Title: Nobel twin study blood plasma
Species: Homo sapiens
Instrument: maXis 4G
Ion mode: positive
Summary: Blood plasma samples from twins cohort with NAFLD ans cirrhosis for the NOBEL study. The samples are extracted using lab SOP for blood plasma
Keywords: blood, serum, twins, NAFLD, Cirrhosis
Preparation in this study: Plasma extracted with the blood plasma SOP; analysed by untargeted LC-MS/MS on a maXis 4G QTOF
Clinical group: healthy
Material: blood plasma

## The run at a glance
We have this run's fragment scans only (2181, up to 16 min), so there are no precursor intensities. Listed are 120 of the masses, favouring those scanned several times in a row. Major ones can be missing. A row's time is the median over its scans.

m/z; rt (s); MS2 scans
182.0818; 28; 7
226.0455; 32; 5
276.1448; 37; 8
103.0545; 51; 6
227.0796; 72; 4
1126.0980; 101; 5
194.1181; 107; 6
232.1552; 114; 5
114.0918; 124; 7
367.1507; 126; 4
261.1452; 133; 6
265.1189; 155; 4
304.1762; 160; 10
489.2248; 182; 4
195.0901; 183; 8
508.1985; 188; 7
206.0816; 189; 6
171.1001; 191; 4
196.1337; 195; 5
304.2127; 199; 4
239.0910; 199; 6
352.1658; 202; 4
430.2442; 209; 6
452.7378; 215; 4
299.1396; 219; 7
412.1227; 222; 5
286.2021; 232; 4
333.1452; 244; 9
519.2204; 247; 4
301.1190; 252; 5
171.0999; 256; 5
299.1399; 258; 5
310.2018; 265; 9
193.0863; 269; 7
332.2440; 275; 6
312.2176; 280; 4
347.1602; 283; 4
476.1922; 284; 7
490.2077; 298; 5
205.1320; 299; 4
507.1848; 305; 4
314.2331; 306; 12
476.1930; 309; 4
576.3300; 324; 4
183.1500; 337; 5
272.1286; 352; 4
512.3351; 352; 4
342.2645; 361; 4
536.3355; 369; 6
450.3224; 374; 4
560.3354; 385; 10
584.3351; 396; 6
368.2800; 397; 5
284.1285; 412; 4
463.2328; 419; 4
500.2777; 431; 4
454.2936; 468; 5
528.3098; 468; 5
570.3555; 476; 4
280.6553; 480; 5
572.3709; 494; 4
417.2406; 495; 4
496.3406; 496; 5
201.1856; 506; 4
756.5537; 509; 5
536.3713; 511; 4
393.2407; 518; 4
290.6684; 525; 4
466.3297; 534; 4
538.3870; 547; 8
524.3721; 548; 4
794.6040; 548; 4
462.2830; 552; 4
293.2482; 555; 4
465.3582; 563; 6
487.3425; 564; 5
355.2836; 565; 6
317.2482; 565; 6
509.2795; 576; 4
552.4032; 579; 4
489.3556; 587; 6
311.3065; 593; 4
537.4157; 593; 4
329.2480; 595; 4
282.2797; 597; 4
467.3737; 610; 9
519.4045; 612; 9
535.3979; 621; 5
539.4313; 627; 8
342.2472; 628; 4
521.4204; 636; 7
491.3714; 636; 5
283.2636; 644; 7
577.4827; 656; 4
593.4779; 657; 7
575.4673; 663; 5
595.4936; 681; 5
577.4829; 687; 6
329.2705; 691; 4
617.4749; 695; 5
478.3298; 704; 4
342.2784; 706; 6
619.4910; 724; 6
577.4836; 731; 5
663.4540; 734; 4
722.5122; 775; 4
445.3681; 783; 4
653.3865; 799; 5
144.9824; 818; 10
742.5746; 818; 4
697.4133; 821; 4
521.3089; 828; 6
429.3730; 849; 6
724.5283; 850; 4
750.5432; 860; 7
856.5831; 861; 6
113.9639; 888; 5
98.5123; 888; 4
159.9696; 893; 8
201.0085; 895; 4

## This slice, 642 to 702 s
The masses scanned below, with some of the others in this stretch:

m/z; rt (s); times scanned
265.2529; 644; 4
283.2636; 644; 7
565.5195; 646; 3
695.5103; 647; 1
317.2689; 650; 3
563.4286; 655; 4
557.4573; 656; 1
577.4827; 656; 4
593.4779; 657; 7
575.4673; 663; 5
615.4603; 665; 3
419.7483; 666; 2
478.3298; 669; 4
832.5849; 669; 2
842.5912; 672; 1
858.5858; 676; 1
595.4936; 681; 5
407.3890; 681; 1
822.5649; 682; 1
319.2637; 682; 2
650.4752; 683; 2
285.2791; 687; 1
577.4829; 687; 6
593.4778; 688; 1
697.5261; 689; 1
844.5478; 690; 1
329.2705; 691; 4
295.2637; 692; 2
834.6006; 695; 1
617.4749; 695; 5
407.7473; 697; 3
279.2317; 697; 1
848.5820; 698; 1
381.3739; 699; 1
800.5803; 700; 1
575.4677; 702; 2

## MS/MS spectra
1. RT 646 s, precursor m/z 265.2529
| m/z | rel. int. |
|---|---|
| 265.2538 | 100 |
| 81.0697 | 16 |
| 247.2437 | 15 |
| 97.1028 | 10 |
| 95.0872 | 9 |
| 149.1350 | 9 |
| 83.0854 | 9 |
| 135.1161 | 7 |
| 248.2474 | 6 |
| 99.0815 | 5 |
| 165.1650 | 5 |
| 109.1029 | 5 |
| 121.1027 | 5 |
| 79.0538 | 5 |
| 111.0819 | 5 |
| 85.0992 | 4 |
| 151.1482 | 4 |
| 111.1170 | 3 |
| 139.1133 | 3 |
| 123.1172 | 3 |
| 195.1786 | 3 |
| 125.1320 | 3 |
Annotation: Composition C18H33O+; not identified further. A better scan would help confirm this.

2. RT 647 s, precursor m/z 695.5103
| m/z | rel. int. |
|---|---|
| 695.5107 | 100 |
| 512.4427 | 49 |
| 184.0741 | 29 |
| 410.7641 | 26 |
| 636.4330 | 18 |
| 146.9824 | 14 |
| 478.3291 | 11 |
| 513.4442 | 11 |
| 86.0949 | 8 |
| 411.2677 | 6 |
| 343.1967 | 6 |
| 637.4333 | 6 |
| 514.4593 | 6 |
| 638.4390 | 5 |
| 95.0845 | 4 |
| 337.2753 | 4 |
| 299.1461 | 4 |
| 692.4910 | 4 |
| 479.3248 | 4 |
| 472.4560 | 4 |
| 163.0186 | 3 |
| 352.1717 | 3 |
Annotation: Probably SM 32:2;O2, C37H73N2O6P, as [M+Na]+. (p = 0.74).
Annotated peaks: 695.5107 = C37H73N2NaO6P+ precursor; 637.4333 = C33H63N2NaO6P+ (C4H10 lost); 514.4593 = C32H61NNaO2+; 512.4427 = C32H59NNaO2+; 411.2677 = C23H40O4P+; 146.9824 = C2H5NaO4P+

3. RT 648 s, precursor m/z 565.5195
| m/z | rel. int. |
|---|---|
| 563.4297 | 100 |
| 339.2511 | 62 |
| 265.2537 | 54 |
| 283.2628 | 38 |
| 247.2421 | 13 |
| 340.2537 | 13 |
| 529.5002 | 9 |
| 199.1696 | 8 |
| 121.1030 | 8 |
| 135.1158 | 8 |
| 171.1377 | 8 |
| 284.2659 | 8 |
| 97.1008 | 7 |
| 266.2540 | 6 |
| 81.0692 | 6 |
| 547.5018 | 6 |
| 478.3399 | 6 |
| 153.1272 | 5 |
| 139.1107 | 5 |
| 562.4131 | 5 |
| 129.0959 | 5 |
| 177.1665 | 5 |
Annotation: Tentative composition C36H69O4+.

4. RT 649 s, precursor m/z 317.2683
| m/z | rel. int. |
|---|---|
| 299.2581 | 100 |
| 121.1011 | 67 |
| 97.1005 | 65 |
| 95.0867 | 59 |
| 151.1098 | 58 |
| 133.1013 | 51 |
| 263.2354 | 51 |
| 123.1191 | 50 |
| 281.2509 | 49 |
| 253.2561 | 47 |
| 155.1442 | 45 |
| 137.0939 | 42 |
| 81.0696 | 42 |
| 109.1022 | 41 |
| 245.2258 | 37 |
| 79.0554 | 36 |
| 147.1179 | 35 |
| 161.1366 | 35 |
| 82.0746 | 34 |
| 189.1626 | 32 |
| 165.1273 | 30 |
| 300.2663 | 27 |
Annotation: Composition C18H37O4+; not identified further.

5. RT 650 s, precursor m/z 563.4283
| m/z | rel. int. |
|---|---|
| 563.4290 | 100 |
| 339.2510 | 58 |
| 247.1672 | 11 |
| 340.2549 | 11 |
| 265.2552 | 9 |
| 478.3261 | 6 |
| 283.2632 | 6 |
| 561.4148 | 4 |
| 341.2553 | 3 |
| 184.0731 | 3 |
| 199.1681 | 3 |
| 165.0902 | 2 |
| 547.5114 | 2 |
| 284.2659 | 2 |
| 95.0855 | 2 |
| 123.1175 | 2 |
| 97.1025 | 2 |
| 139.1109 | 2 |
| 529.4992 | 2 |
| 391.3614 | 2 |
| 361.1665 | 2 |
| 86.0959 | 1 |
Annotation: Tentative composition C32H60NaO6+. (p = 0.59).
Annotated peaks: 563.4290 = C32H60NaO6+ precursor; 339.2510 = C18H36NaO4+; 283.2632 = C18H35O2+; 247.1672 = C14H24NaO2+

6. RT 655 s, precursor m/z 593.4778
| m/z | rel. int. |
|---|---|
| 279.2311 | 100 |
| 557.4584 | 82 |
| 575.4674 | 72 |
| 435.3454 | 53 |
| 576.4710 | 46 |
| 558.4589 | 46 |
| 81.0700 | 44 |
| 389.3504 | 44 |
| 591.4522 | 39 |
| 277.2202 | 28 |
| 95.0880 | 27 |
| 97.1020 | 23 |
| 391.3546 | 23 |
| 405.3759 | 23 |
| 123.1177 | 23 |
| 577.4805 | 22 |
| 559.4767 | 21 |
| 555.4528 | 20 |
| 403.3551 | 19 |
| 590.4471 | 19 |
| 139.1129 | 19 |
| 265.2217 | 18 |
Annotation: Composition C36H65O6+; not identified further. A better scan would help confirm this.

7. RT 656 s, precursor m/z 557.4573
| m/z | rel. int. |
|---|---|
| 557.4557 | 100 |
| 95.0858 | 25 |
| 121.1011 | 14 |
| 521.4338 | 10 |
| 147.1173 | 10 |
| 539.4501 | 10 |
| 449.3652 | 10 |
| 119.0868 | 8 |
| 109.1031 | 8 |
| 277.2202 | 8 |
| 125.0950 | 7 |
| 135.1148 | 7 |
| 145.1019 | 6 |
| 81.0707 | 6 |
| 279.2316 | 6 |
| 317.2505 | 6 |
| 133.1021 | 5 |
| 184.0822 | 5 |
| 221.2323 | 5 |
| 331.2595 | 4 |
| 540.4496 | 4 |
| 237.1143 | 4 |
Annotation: Composition C36H61O4+; not identified further.

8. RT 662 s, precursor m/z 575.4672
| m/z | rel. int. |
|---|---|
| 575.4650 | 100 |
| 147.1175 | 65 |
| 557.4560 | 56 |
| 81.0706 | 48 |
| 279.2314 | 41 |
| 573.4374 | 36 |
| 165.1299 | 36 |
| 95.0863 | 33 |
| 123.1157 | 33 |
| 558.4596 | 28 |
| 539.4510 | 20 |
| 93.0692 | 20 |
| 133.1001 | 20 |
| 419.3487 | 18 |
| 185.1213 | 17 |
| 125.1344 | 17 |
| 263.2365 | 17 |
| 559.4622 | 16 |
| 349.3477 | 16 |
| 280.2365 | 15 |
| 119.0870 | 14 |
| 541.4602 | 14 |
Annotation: Mass differences fit H2O to 557.4560. Ranked ion formulas (unconfirmed): C36H63O5+ 0.93. Top candidate: [M+H]+ of C36H62O5. Assuming C36H63O5+: assigned ions: 557.4560 C36H61O4+, 349.3477 C24H45O+, 279.2314 C18H31O2+, 263.2365 C18H31O+, 147.1175 C11H15+, 95.0863 C7H11+, 93.0692 C7H9+, 81.0706 C6H9+. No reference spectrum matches.

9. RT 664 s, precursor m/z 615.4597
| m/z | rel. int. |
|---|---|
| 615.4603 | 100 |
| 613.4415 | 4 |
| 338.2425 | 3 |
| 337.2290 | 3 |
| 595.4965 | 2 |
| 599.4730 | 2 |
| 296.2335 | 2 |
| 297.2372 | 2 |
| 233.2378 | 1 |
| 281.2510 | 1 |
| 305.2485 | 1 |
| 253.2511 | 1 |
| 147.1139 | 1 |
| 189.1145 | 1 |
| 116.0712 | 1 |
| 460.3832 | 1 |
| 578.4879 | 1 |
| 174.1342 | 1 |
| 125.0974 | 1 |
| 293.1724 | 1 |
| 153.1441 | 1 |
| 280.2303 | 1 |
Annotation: Tentative composition C36H64NaO6+. A better scan would help confirm this.

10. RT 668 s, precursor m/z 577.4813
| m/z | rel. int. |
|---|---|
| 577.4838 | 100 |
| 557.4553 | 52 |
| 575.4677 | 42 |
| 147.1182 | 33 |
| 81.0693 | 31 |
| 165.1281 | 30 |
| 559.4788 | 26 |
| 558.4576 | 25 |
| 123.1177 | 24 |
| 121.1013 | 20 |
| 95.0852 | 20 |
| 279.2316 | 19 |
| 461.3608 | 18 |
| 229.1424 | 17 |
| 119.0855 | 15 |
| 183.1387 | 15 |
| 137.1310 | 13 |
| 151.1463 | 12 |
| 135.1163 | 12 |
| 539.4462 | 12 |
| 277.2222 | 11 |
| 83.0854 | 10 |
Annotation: Tentative composition C36H65O5+.

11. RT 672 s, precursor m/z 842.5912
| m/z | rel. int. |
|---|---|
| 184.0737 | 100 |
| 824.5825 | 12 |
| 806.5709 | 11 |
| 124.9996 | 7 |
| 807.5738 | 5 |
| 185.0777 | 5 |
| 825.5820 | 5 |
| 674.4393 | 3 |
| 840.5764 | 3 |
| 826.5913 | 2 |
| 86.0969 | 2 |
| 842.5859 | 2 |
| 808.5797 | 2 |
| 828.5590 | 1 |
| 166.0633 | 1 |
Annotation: Probably PC 38:4;O2, C46H84NO10P, as [M+H]+. (p = 0.75).
Annotated peaks: 842.5859 = C46H85NO10P+ precursor; 824.5825 = C46H83NO9P+ (H2O lost); 806.5709 = C46H81NO8P+ (2 H2O lost); 184.0737 = C5H15NO4P+; 124.9996 = C2H6O4P+

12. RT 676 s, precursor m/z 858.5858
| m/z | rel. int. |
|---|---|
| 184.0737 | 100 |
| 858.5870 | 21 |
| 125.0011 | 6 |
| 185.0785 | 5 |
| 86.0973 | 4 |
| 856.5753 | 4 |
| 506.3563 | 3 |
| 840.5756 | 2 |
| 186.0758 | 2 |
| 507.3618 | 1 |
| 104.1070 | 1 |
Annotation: C46H85NO11P+; most likely C46H84NO11P as [M+H]+. No structure assigned. (p = 0.77). Likely class: Glycerophospholipids.
Candidates for C46H84NO11P [M+H]+, with the chance of each: 0.05 CCC=CCC(C=CC1C2CC(OO2)C1CC=CCCCC(=O)OC(COCCCCCCCCCCCCCCCCCC)COP(=O)([O-])OCC[N+](C)(C)C)OO; 0.04 CCCCCCCCCCCCCCCCCC(=O)OCC(COP(=O)([O-])OCC[N+](C)(C)C)OC(=O)CCCC=CCC1C(O)CC(=O)C1C=CC(O)CCCCC; 0.91 something else
Annotated peaks: 858.5870 = C46H85NO11P+ precursor; 184.0737 = C5H15NO4P+; 86.0973 = C5H12N+

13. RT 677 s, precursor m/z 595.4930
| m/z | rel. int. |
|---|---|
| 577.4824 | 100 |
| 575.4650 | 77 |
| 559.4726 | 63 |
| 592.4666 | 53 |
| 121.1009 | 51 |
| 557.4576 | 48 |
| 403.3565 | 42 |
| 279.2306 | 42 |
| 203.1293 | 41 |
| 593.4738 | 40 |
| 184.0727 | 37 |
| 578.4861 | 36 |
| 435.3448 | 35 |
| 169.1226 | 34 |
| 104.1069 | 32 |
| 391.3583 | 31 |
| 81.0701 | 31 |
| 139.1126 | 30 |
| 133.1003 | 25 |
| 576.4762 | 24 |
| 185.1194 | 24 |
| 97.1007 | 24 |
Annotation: Mass differences fit H2O to 577.4824, 2 H2O to 559.4726. By mass alone: 169.1226 C10H17O2+, 139.1126 C9H15O+, 121.1009 C9H13+, 104.1069 C5H14NO+, 97.1007 C7H13+, 81.0701 C6H9+. No formula scored well. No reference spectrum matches.

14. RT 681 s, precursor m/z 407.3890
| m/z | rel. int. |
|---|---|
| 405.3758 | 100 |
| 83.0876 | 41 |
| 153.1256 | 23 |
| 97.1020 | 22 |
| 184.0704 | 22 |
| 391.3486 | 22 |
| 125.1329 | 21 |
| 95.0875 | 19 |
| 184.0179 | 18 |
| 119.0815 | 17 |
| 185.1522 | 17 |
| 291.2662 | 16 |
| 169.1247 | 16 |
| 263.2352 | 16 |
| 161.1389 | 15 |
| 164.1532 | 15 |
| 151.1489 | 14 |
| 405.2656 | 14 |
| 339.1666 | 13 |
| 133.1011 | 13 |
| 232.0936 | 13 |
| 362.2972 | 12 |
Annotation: Tentative composition C27H51O2+. A better scan would help confirm this. Much of the strong signal is not assigned to this ion.

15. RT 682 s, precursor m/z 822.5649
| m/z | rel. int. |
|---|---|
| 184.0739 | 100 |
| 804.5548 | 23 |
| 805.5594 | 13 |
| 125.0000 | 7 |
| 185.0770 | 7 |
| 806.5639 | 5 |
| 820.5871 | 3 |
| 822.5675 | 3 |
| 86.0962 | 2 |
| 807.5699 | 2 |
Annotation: Probably PC 38:6;O, C46H80NO9P, as [M+H]+. (p = 0.90).
Annotated peaks: 822.5675 = C46H81NO9P+ precursor; 804.5548 = C46H79NO8P+ (H2O lost); 184.0739 = C5H15NO4P+; 125.0000 = C2H6O4P+

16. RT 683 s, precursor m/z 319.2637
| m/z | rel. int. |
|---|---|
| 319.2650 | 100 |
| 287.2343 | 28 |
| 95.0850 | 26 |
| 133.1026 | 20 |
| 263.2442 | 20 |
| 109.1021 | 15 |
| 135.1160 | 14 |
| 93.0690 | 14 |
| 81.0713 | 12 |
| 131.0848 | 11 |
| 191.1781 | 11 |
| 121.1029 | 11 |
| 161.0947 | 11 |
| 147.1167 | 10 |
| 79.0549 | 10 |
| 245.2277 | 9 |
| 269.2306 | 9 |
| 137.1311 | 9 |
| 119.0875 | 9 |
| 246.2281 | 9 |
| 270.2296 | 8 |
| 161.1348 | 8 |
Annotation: Composition C21H35O2+; not identified further.

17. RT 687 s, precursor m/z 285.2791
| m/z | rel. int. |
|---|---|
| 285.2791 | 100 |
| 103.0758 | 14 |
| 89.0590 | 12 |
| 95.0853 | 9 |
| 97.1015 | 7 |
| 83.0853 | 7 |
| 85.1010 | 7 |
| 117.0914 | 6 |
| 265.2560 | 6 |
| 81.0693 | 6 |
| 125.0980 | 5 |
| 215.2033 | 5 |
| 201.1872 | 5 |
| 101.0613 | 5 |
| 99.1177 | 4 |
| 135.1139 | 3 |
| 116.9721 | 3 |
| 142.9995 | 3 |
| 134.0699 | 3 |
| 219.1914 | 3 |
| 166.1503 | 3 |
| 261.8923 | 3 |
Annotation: Composition C18H37O2+; not identified further.

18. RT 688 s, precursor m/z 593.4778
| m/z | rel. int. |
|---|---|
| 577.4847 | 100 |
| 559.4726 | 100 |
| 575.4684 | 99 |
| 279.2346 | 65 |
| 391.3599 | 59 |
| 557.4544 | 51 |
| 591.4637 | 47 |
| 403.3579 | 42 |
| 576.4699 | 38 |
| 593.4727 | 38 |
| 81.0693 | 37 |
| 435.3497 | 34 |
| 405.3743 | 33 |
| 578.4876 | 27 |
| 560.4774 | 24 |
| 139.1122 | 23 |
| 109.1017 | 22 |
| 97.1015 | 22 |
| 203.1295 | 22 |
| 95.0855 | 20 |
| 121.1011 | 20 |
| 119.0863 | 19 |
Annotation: Composition C36H65O6+; not identified further.

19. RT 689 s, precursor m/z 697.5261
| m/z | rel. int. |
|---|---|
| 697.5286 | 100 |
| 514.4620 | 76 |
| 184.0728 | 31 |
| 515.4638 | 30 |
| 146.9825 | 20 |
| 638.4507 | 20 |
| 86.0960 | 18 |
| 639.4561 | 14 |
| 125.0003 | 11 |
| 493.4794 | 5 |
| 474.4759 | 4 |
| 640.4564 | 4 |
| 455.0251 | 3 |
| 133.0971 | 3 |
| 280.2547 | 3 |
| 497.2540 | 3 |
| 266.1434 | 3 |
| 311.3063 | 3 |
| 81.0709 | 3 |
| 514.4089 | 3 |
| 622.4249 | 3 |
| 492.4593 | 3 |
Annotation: C37H75N2NaO6P+; most likely C37H75N2O6P as [M+Na]+. No structure assigned. (p = 0.89).
Annotated peaks: 697.5286 = C37H75N2NaO6P+ precursor; 638.4507 = C34H66NNaO6P+ (C3H9N lost); 493.4794 = C36H61+; 146.9825 = C2H5NaO4P+; 133.0971 = C5H13N2O2+; 86.0960 = C5H12N+

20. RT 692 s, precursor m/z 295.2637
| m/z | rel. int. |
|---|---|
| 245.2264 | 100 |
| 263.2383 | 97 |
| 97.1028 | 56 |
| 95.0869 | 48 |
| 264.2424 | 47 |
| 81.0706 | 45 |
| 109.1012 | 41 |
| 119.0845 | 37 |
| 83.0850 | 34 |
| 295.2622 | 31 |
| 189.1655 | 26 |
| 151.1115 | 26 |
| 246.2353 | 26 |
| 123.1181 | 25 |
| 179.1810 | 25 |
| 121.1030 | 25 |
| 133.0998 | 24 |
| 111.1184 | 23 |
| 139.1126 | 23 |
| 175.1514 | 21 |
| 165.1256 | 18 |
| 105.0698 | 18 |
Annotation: Composition C19H35O2+; not identified further. A better scan would help confirm this. (p = 0.97).
Annotated peaks: 295.2622 = C19H35O2+ precursor; 263.2383 = C18H31O+ (CH4O lost); 246.2353 = C18H30+•; 245.2264 = C18H29+; 151.1115 = C10H15O+; 139.1126 = C9H15O+; 123.1181 = C9H15+; 109.1012 = C8H13+; 105.0698 = C8H9+; 83.0850 = C6H11+; 81.0706 = C6H9+

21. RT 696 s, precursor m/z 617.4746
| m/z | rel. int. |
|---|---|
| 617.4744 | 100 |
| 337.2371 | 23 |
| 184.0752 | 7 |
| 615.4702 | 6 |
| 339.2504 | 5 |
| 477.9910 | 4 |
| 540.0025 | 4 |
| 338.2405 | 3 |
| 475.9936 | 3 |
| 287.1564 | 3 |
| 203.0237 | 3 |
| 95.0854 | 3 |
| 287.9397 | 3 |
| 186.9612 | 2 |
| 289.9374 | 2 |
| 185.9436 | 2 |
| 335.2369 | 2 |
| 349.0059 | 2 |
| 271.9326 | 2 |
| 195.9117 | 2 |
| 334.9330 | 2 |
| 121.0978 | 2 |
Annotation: By mass alone: 121.0978 C4H13N2O2+, 95.0854 C7H11+. No formula scored well. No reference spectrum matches.

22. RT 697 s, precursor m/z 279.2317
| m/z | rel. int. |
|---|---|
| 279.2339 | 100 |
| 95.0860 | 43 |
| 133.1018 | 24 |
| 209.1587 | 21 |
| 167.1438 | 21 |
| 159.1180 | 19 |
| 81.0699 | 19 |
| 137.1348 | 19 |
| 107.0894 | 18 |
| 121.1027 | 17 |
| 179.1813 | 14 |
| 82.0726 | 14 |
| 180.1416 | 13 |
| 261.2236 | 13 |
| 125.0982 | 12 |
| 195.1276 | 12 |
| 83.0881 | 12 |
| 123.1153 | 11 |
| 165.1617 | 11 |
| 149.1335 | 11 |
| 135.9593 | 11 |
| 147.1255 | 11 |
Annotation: Composition C18H31O2+; not identified further.

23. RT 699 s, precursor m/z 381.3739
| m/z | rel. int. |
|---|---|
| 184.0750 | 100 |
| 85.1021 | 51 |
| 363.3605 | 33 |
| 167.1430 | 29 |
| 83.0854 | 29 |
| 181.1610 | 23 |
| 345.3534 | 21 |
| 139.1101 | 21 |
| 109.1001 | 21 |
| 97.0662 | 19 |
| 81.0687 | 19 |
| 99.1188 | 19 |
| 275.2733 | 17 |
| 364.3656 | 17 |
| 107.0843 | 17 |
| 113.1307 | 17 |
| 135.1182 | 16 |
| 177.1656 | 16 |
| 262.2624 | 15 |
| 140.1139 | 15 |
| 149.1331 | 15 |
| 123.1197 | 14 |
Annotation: Mass differences fit 2 H2O to 345.3534. By mass alone: 149.1331 C11H17+, 85.1021 C6H13+, 83.0854 C6H11+. No formula scored well. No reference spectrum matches.

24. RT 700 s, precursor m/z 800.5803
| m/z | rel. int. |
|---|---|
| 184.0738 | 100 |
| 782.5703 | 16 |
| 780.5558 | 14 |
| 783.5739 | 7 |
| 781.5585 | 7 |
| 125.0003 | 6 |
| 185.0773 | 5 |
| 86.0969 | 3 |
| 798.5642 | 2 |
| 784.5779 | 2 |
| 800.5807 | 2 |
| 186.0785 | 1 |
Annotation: Tentative composition C44H83NO9P+. (p = 0.88). Likely class: Glycerophospholipids.
Annotated peaks: 800.5807 = C44H83NO9P+ precursor; 782.5703 = C44H81NO8P+ (H2O lost); 184.0738 = C5H15NO4P+; 125.0003 = C2H6O4P+

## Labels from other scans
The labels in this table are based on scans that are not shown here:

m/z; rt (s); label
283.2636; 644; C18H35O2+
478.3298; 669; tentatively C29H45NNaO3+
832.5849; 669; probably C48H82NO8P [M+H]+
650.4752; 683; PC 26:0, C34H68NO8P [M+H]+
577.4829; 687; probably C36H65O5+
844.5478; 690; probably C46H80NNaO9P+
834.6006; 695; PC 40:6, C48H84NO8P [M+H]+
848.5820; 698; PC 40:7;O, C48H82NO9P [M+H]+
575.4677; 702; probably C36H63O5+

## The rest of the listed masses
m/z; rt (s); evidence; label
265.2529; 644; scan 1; probably C18H33O+
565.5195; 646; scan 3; tentatively C36H69O4+
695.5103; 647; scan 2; likely SM 32:2;O2, C37H73N2O6P [M+Na]+
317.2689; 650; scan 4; probably C18H37O4+
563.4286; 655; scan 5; tentatively C32H60NaO6+
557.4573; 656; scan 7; probably C36H61O4+
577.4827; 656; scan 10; tentatively C36H65O5+
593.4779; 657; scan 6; probably C36H65O6+
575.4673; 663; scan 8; unassigned
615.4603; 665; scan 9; tentatively C36H64NaO6+
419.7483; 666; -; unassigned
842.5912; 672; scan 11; likely PC 38:4;O2, C46H84NO10P [M+H]+
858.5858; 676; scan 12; probably C46H84NO11P [M+H]+
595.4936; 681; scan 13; unassigned
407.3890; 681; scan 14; tentatively C27H51O2+ (the spectrum may be mixed)
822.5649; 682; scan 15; likely PC 38:6;O, C46H80NO9P [M+H]+
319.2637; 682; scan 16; probably C21H35O2+
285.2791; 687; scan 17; probably C18H37O2+
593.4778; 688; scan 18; probably C36H65O6+
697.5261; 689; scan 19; probably C37H75N2O6P [M+Na]+
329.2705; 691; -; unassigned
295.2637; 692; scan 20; probably C19H35O2+
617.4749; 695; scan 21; unassigned
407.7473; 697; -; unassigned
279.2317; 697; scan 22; probably C18H31O2+
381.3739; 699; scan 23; unassigned
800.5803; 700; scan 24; tentatively C44H83NO9P+